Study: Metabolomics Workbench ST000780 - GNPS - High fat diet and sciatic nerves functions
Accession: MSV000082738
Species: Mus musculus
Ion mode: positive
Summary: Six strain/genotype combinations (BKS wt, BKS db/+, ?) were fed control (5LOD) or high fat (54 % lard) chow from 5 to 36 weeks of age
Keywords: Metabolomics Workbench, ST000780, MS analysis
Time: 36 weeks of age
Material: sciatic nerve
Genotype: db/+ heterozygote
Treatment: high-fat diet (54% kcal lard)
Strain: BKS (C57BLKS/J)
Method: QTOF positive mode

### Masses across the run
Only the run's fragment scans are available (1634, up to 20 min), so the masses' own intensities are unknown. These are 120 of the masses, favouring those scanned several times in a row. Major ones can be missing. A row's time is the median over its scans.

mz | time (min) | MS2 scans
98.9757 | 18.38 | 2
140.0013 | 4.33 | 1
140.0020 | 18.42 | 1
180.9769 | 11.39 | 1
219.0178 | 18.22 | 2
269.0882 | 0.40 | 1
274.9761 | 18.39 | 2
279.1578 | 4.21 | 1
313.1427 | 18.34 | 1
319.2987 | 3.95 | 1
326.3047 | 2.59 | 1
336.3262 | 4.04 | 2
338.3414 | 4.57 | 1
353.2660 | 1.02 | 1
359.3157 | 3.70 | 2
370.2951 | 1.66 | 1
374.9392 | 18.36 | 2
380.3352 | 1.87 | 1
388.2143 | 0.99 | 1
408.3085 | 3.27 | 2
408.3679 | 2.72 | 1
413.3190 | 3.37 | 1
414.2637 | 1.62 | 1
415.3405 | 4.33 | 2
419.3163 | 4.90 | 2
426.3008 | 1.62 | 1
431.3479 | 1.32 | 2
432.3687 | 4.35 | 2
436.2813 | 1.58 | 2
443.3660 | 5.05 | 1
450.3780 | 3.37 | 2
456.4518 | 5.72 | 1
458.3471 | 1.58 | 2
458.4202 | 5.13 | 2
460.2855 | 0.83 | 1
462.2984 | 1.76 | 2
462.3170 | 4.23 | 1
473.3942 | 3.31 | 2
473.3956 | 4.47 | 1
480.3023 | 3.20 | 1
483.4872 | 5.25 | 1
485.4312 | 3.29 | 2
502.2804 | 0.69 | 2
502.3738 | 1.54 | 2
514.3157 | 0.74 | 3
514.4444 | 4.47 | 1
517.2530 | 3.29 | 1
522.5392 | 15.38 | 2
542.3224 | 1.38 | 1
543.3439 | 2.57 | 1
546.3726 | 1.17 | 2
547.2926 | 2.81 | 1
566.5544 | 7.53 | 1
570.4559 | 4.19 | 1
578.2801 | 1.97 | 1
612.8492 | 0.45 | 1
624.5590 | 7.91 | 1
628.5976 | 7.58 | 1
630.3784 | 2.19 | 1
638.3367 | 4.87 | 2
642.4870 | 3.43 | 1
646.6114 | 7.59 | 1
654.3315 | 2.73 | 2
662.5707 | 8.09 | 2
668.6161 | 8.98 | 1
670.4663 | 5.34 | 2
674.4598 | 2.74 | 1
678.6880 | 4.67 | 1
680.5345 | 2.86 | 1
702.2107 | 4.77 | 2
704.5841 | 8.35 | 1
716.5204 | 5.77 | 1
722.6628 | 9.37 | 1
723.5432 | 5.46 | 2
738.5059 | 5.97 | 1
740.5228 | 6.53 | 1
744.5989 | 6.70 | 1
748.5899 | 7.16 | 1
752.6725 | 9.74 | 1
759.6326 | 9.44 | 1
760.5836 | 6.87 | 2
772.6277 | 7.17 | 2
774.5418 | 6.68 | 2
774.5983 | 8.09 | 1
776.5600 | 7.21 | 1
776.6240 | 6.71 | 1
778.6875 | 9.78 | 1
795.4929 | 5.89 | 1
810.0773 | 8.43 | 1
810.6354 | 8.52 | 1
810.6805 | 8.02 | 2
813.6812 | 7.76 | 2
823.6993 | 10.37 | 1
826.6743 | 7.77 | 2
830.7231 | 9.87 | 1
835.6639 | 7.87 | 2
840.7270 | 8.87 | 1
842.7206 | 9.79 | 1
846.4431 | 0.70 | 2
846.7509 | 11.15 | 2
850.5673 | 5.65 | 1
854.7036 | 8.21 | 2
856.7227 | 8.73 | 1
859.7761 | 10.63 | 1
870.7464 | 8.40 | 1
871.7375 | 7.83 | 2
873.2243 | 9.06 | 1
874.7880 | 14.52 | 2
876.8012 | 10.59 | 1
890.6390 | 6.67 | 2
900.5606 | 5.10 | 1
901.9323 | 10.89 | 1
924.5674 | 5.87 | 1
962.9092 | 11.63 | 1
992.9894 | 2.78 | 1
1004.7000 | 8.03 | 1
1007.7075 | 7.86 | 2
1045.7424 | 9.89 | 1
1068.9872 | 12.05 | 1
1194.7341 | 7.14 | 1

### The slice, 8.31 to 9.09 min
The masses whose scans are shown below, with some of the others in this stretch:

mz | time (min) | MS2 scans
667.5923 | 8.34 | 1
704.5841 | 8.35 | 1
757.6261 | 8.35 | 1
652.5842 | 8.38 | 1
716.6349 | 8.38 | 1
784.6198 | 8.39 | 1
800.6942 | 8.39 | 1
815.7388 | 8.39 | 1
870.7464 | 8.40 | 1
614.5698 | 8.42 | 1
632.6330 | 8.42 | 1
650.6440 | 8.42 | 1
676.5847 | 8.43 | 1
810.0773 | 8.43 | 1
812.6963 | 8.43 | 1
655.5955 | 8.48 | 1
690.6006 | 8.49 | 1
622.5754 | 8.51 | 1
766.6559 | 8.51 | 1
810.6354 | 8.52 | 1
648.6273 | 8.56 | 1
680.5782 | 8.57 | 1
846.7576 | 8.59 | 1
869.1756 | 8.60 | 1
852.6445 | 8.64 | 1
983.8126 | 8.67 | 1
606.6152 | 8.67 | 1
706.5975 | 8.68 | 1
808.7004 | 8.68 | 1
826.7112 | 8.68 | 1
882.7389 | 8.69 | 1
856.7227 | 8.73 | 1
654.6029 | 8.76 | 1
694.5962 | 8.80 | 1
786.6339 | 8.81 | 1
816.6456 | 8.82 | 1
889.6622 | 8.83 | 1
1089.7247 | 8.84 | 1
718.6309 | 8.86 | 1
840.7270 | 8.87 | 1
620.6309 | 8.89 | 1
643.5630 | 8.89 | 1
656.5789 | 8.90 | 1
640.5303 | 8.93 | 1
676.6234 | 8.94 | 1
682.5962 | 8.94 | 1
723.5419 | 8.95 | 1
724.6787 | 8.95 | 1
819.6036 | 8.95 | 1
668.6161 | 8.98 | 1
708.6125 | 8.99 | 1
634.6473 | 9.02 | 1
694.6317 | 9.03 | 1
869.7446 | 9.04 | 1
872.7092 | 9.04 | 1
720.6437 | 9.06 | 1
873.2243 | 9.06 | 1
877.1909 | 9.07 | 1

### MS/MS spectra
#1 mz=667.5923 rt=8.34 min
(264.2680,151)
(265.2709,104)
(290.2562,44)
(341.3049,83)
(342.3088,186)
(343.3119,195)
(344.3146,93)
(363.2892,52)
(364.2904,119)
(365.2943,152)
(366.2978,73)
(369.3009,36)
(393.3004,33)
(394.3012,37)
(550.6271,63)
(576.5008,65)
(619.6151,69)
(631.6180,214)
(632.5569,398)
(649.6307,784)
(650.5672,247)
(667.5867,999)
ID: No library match. No confident formula. Precursor loses NH3 to 650.5672, H2O + NH3 to 632.5569, HCl to 631.6180.

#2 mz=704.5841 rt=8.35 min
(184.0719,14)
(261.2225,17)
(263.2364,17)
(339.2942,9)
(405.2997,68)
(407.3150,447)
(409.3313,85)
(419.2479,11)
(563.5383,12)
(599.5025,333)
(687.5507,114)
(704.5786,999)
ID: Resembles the [M+NH4]+ spectrum of DG 36:4 (m/z 634.5405); the precursor differs by +C4H6O. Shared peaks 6, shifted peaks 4. Ion C43H78NO6+, neutral C43H74O6. The scaffold is a hypothesis.
Peak assignments: 704.5786 C43H78NO6+ (precursor); 599.5025 C39H67O4+ (loss of C4H11NO2); 409.3313 C25H45O4+; 407.3150 C25H43O4+; 405.2997 C25H41O4+; 263.2364 C18H31O+; 261.2225 C18H29O+

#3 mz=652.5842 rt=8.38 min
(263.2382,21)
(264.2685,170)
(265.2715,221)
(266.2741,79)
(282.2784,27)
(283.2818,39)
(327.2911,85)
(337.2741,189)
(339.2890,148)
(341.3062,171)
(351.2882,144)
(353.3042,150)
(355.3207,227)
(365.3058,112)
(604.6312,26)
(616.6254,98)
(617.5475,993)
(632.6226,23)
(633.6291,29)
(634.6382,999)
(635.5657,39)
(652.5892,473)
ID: DG 37:2, C40H74O5, [M+NH4]+; diacylglycerol by its class-specific fragments. Sum composition; the individual chains are not resolved.
Peak assignments: 652.5892 C40H78NO5+ (precursor); 365.3058 C23H41O3+; 355.3207 C22H43O3+; 353.3042 C22H41O3+; 351.2882 C22H39O3+; 341.3062 C21H41O3+; 339.2890 C21H39O3+; 337.2741 C21H37O3+; 327.2911 C20H39O3+; 264.2685 C18H34N+

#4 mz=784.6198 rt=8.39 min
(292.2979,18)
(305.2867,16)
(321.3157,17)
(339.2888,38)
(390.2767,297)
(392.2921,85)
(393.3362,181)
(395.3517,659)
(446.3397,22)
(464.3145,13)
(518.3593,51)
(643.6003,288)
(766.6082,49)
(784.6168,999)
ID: Tentative: PE O-40:3 (C45H86NO7P, [M+H]+). Sum composition; the individual chains are not resolved.
Peak assignments: 784.6168 C45H87NO7P+ (precursor); 766.6082 C45H85NO6P+ (loss of H2O); 643.6003 C43H79O3+ (loss of C2H8NO4P); 518.3593 C27H53NO6P+; 464.3145 C23H47NO6P+; 446.3397 C24H49NO4P+; 395.3517 C25H47O3+; 393.3362 C25H45O3+; 390.2767 C20H41NO4P+; 339.2888 C21H39O3+; 321.3157 C22H41O+

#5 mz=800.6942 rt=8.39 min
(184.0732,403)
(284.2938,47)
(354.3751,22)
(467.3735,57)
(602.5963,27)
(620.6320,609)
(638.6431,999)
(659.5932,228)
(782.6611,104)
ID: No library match. No confident formula. Precursor loses C6H10O5 to 638.6431, C6H12O6 to 620.6320.

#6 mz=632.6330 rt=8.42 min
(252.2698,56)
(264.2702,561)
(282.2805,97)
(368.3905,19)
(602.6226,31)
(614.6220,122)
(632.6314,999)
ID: Ion formula C42H82NO2+; adduct and structure open. Class: Sphingolipids.
Peak assignments: 632.6314 C42H82NO2+ (precursor); 614.6220 C42H80NO+ (loss of H2O); 602.6226 C41H80NO+ (loss of CH2O); 282.2805 C18H36NO+; 264.2702 C18H34N+; 252.2698 C17H34N+

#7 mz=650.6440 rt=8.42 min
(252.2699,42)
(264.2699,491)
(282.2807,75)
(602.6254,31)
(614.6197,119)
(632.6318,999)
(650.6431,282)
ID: Cer 18:1;O2/24:0, C42H83NO3, [M+H]+; ceramide by its class-specific fragments.
Peak assignments: 650.6431 C42H84NO3+ (precursor); 632.6318 C42H82NO2+ (loss of H2O); 282.2807 C18H36NO+; 264.2699 C18H34N+; 252.2699 C17H34N+

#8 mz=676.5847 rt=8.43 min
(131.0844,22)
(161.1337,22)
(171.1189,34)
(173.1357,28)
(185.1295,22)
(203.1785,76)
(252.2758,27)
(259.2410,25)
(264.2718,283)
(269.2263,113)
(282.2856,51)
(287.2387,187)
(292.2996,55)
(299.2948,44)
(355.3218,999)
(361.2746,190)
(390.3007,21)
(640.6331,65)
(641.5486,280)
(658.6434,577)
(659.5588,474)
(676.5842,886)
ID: Lipid: DG 19:0_20:4 (C42H74O5, [M+NH4]+). Chain lengths come from the fragments; sn-positions and double-bond positions are open.
Peak assignments: 676.5842 C42H78NO5+ (precursor); 659.5588 C42H75O5+ (loss of NH3); 641.5486 C42H73O4+ (loss of H2O + NH3); 361.2746 C23H37O3+; 355.3218 C22H43O3+; 299.2948 C19H39O2+; 292.2996 C20H38N+; 287.2387 C20H31O+; 269.2263 C20H29+

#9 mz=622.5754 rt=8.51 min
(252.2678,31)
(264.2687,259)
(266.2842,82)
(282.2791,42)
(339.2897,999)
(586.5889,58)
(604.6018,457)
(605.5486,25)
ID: Ion formula C39H76NO4+; adduct and structure open. Class: Glycerolipids.
Peak assignments: 339.2897 C21H39O3+; 282.2791 C18H36NO+; 266.2842 C18H36N+; 264.2687 C18H34N+

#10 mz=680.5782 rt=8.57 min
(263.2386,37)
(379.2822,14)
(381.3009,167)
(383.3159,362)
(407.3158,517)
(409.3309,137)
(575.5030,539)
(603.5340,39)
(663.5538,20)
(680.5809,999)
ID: Likely formula C41H74O6 ([M+NH4]+, ion C41H78NO6+). Class: Glycerolipids.
Peak assignments: 680.5809 C41H78NO6+ (precursor); 603.5340 C39H71O4+ (loss of C2H7NO2); 575.5030 C37H67O4+ (loss of C4H11NO2); 409.3309 C25H45O4+; 407.3158 C25H43O4+; 383.3159 C23H43O4+; 381.3009 C23H41O4+; 263.2386 C18H31O+

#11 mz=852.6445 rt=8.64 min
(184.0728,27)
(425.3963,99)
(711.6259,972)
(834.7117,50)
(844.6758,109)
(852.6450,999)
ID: PE 44:4, C49H90NO8P, [M+H]+; phosphatidylethanolamine by its class-specific fragments.
Peak assignments: 852.6450 C49H91NO8P+ (precursor); 711.6259 C47H83O4+ (loss of C2H8NO4P)

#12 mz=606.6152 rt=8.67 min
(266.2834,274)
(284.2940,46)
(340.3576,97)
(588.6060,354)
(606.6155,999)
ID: Ion formula C40H80NO2+; adduct and structure open. Class: Sphingolipids.
Peak assignments: 606.6155 C40H80NO2+ (precursor); 588.6060 C40H78NO+ (loss of H2O); 340.3576 C22H46NO+; 284.2940 C18H38NO+; 266.2834 C18H36N+
Possible structures for C40H79NO2 [M+H]+ (probability): N-[(E,2S,3R)-3-hydroxyoctadec-4-en-2-yl]docosanamide, CCCCCCCCCCCCCC=CC(O)C(C)NC(=O)CCCCCCCCCCCCCCCCCCCCC: 0.43; CCCCCCCCCCCCCC=CC(O)CCNC(=O)CCCCCCCCCCCCCCCCCCCCC (in silico): 0.03; CCCCCCCCCCCCCC=CCC(CO)NC(=O)CCCCCCCCCCCCCCCCCCCCC (in silico): 0.03; none of these: 0.51

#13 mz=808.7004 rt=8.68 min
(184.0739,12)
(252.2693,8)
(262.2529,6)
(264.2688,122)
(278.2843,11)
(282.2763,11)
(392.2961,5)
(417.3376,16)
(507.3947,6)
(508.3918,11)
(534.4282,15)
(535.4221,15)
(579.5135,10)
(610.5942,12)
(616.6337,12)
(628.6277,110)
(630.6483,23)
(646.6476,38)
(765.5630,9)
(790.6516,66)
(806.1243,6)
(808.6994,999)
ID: Likely formula C49H95NO8 ([M+H-H2O]+, ion C49H94NO7+).
Peak assignments: 808.6994 C49H94NO7+ (precursor); 646.6476 C43H84NO2+ (loss of C6H10O5); 628.6277 C39H82NO4+ (loss of C10H12O3); 535.4221 C32H57NO5+•; 534.4282 C33H58O5+•; 417.3376 C27H45O3+; 392.2961 C27H38NO+; 278.2843 C19H36N+; 264.2688 C18H34N+; 262.2529 C18H32N+; 252.2693 C17H34N+

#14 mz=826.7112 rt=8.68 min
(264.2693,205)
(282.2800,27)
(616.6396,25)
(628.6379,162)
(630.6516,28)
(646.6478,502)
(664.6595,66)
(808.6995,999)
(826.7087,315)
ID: Comes out with scan 13, and together they fit one molecule, C49H95NO8, as [M+H-H2O]+ there and [M+H]+ here. That would make the ion C49H96NO8+.
Peak assignments: 826.7087 C49H96NO8+ (precursor); 808.6995 C49H94NO7+ (loss of H2O); 664.6595 C43H86NO3+ (loss of C6H10O5); 646.6478 C43H84NO2+ (loss of C6H12O6); 628.6379 C43H82NO+ (loss of C6H14O7); 264.2693 C18H34N+

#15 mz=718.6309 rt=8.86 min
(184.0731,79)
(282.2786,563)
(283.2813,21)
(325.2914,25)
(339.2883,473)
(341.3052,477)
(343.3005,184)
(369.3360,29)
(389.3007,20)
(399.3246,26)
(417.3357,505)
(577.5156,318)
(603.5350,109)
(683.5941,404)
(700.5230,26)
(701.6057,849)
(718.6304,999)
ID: Formula only (level 4): ion C45H84NO5+; adduct uncertain.
Peak assignments: 718.6304 C45H84NO5+ (precursor); 701.6057 C45H81O5+ (loss of NH3); 603.5350 C39H71O4+ (loss of C6H13NO); 417.3357 C27H45O3+; 343.3005 C24H39O+; 341.3052 C21H41O3+; 339.2883 C21H39O3+; 282.2786 C18H36NO+

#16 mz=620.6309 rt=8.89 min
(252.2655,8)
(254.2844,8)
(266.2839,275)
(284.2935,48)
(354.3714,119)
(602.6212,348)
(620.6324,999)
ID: Ion formula C41H82NO2+; adduct and structure open. Class: Sphingolipids.
Peak assignments: 620.6324 C41H82NO2+ (precursor); 602.6212 C41H80NO+ (loss of H2O); 266.2839 C18H36N+
Possible structures for C41H81NO2 [M+H]+ (probability): CCCCCCCCCCCCCC=CC(O)C(C)NC(=O)CCCCCCCCCCCCCCCCCCCCCC (in silico): 0.21; none of these: 0.79

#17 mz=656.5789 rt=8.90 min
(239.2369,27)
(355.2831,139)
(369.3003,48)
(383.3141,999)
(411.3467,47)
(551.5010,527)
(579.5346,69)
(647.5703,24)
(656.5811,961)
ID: Likely formula C39H74O6 ([M+NH4]+, ion C39H78NO6+).
Peak assignments: 656.5811 C39H78NO6+ (precursor); 579.5346 C37H71O4+ (loss of C2H7NO2); 411.3467 C25H47O4+; 383.3141 C23H43O4+; 369.3003 C22H41O4+; 355.2831 C21H39O4+

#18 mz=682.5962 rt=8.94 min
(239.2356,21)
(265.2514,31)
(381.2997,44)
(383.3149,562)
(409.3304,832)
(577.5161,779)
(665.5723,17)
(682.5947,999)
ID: Likely formula C41H76O6 ([M+NH4]+, ion C41H80NO6+). Class: Glycerolipids.
Peak assignments: 682.5947 C41H80NO6+ (precursor); 409.3304 C25H45O4+; 383.3149 C23H43O4+; 381.2997 C23H41O4+

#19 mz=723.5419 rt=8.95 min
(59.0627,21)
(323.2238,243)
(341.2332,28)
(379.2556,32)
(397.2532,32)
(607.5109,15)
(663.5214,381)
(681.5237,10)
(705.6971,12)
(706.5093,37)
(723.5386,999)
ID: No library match. Formula candidates: C41H76N2O6P+, score 0.27. Precursor loses C2H4O2 to 663.5214.

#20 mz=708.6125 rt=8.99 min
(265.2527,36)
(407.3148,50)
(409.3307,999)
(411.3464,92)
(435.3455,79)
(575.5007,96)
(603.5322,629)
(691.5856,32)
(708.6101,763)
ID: Likely formula C43H78O6 ([M+NH4]+, ion C43H82NO6+). Class: Glycerolipids.
Peak assignments: 708.6101 C43H82NO6+ (precursor); 603.5322 C39H71O4+ (loss of C4H11NO2); 435.3455 C27H47O4+; 411.3464 C25H47O4+; 409.3307 C25H45O4+; 407.3148 C25H43O4+

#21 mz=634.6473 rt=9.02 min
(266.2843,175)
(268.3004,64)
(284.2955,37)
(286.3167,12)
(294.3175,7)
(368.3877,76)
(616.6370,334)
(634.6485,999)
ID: Ion formula C42H84NO2+; adduct and structure open.
Peak assignments: 634.6485 C42H84NO2+ (precursor); 616.6370 C42H82NO+ (loss of H2O); 368.3877 C24H50NO+; 284.2955 C18H38NO+; 268.3004 C18H38N+; 266.2843 C18H36N+

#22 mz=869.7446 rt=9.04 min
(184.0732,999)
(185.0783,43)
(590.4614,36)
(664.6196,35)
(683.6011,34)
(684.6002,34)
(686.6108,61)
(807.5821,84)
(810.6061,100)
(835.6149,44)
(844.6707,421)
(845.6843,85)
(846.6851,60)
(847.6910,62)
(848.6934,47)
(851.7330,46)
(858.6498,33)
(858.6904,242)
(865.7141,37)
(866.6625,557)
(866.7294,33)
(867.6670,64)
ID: Lipid: SM 46:2;O2 (C51H101N2O6P, [M+H]+).
Peak assignments: 851.7330 C51H100N2O5P+ (loss of H2O); 184.0732 C5H15NO4P+

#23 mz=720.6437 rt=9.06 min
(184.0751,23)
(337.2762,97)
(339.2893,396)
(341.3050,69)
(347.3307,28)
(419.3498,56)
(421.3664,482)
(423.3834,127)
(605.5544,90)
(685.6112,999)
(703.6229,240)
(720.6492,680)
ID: Likely formula C45H82O5 ([M+NH4]+, ion C45H86NO5+). Class: Glycerolipids.
Peak assignments: 720.6492 C45H86NO5+ (precursor); 703.6229 C45H83O5+ (loss of NH3); 685.6112 C45H81O4+ (loss of H2O + NH3); 423.3834 C27H51O3+; 421.3664 C27H49O3+; 341.3050 C21H41O3+; 339.2893 C21H39O3+

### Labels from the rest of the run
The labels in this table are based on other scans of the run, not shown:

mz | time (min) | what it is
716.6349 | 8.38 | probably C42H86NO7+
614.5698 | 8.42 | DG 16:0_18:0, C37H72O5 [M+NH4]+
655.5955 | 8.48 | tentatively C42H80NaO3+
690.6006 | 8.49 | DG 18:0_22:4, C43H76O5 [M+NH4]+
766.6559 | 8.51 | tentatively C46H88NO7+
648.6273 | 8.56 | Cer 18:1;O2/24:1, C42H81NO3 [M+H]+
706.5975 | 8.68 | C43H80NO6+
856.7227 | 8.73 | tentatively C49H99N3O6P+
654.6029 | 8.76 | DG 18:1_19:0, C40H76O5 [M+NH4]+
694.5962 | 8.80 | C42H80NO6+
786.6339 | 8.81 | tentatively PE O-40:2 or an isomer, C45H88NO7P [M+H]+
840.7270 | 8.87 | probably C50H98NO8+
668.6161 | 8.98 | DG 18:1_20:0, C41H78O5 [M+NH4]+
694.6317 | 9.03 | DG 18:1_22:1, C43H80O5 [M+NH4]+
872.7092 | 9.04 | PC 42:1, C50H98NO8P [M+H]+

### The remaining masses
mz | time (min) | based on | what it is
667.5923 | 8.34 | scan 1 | no label
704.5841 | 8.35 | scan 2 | probably C43H74O6 [M+NH4]+
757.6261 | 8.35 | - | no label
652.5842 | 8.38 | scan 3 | DG 37:2, C40H74O5 [M+NH4]+
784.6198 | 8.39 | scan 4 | tentatively PE O-40:3 or an isomer, C45H86NO7P [M+H]+
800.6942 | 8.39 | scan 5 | no label
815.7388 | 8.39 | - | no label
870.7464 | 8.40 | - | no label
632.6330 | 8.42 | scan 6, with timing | probably [M+H-H2O]+ of the molecule that gives 650.6440 (Cer 18:1;O2/24:0)
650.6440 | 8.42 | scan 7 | Cer 18:1;O2/24:0, C42H83NO3 [M+H]+
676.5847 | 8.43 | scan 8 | DG 19:0_20:4, C42H74O5 [M+NH4]+
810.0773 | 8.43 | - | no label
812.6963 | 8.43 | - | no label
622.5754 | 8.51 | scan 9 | C39H76NO4+
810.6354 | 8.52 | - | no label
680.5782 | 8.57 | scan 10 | probably C41H74O6 [M+NH4]+
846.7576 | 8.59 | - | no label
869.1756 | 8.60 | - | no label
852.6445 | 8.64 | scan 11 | PE 44:4, C49H90NO8P [M+H]+
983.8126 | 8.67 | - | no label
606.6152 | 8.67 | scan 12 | C40H80NO2+
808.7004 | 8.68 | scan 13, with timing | probably [M+H-H2O]+ of the molecule that gives 826.7112 (C49H95NO8)
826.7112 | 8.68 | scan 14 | probably C49H95NO8 [M+H]+
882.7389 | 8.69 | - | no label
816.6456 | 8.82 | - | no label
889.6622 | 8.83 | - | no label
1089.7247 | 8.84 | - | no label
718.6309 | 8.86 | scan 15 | C45H84NO5+
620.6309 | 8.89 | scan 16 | C41H82NO2+
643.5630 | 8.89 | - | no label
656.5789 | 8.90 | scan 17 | probably C39H74O6 [M+NH4]+
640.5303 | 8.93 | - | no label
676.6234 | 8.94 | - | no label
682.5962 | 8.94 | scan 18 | probably C41H76O6 [M+NH4]+
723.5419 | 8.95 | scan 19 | no label
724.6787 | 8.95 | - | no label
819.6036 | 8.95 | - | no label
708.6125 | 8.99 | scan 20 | probably C43H78O6 [M+NH4]+
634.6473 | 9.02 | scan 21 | C42H84NO2+
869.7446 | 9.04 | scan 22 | SM 46:2;O2, C51H101N2O6P [M+H]+
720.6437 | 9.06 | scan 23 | probably C45H82O5 [M+NH4]+
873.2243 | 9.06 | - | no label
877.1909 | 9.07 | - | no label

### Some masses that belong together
- At 8.42 min, 2 masses probably come from one molecule, Cer 18:1;O2/24:0 (C42H83NO3): 650.6440 [M+H]+ and 632.6330 [M+H-H2O]+.
- At 8.68 min, 2 masses probably come from one molecule, C49H95NO8: 826.7112 [M+H]+ and 808.7004 [M+H-H2O]+.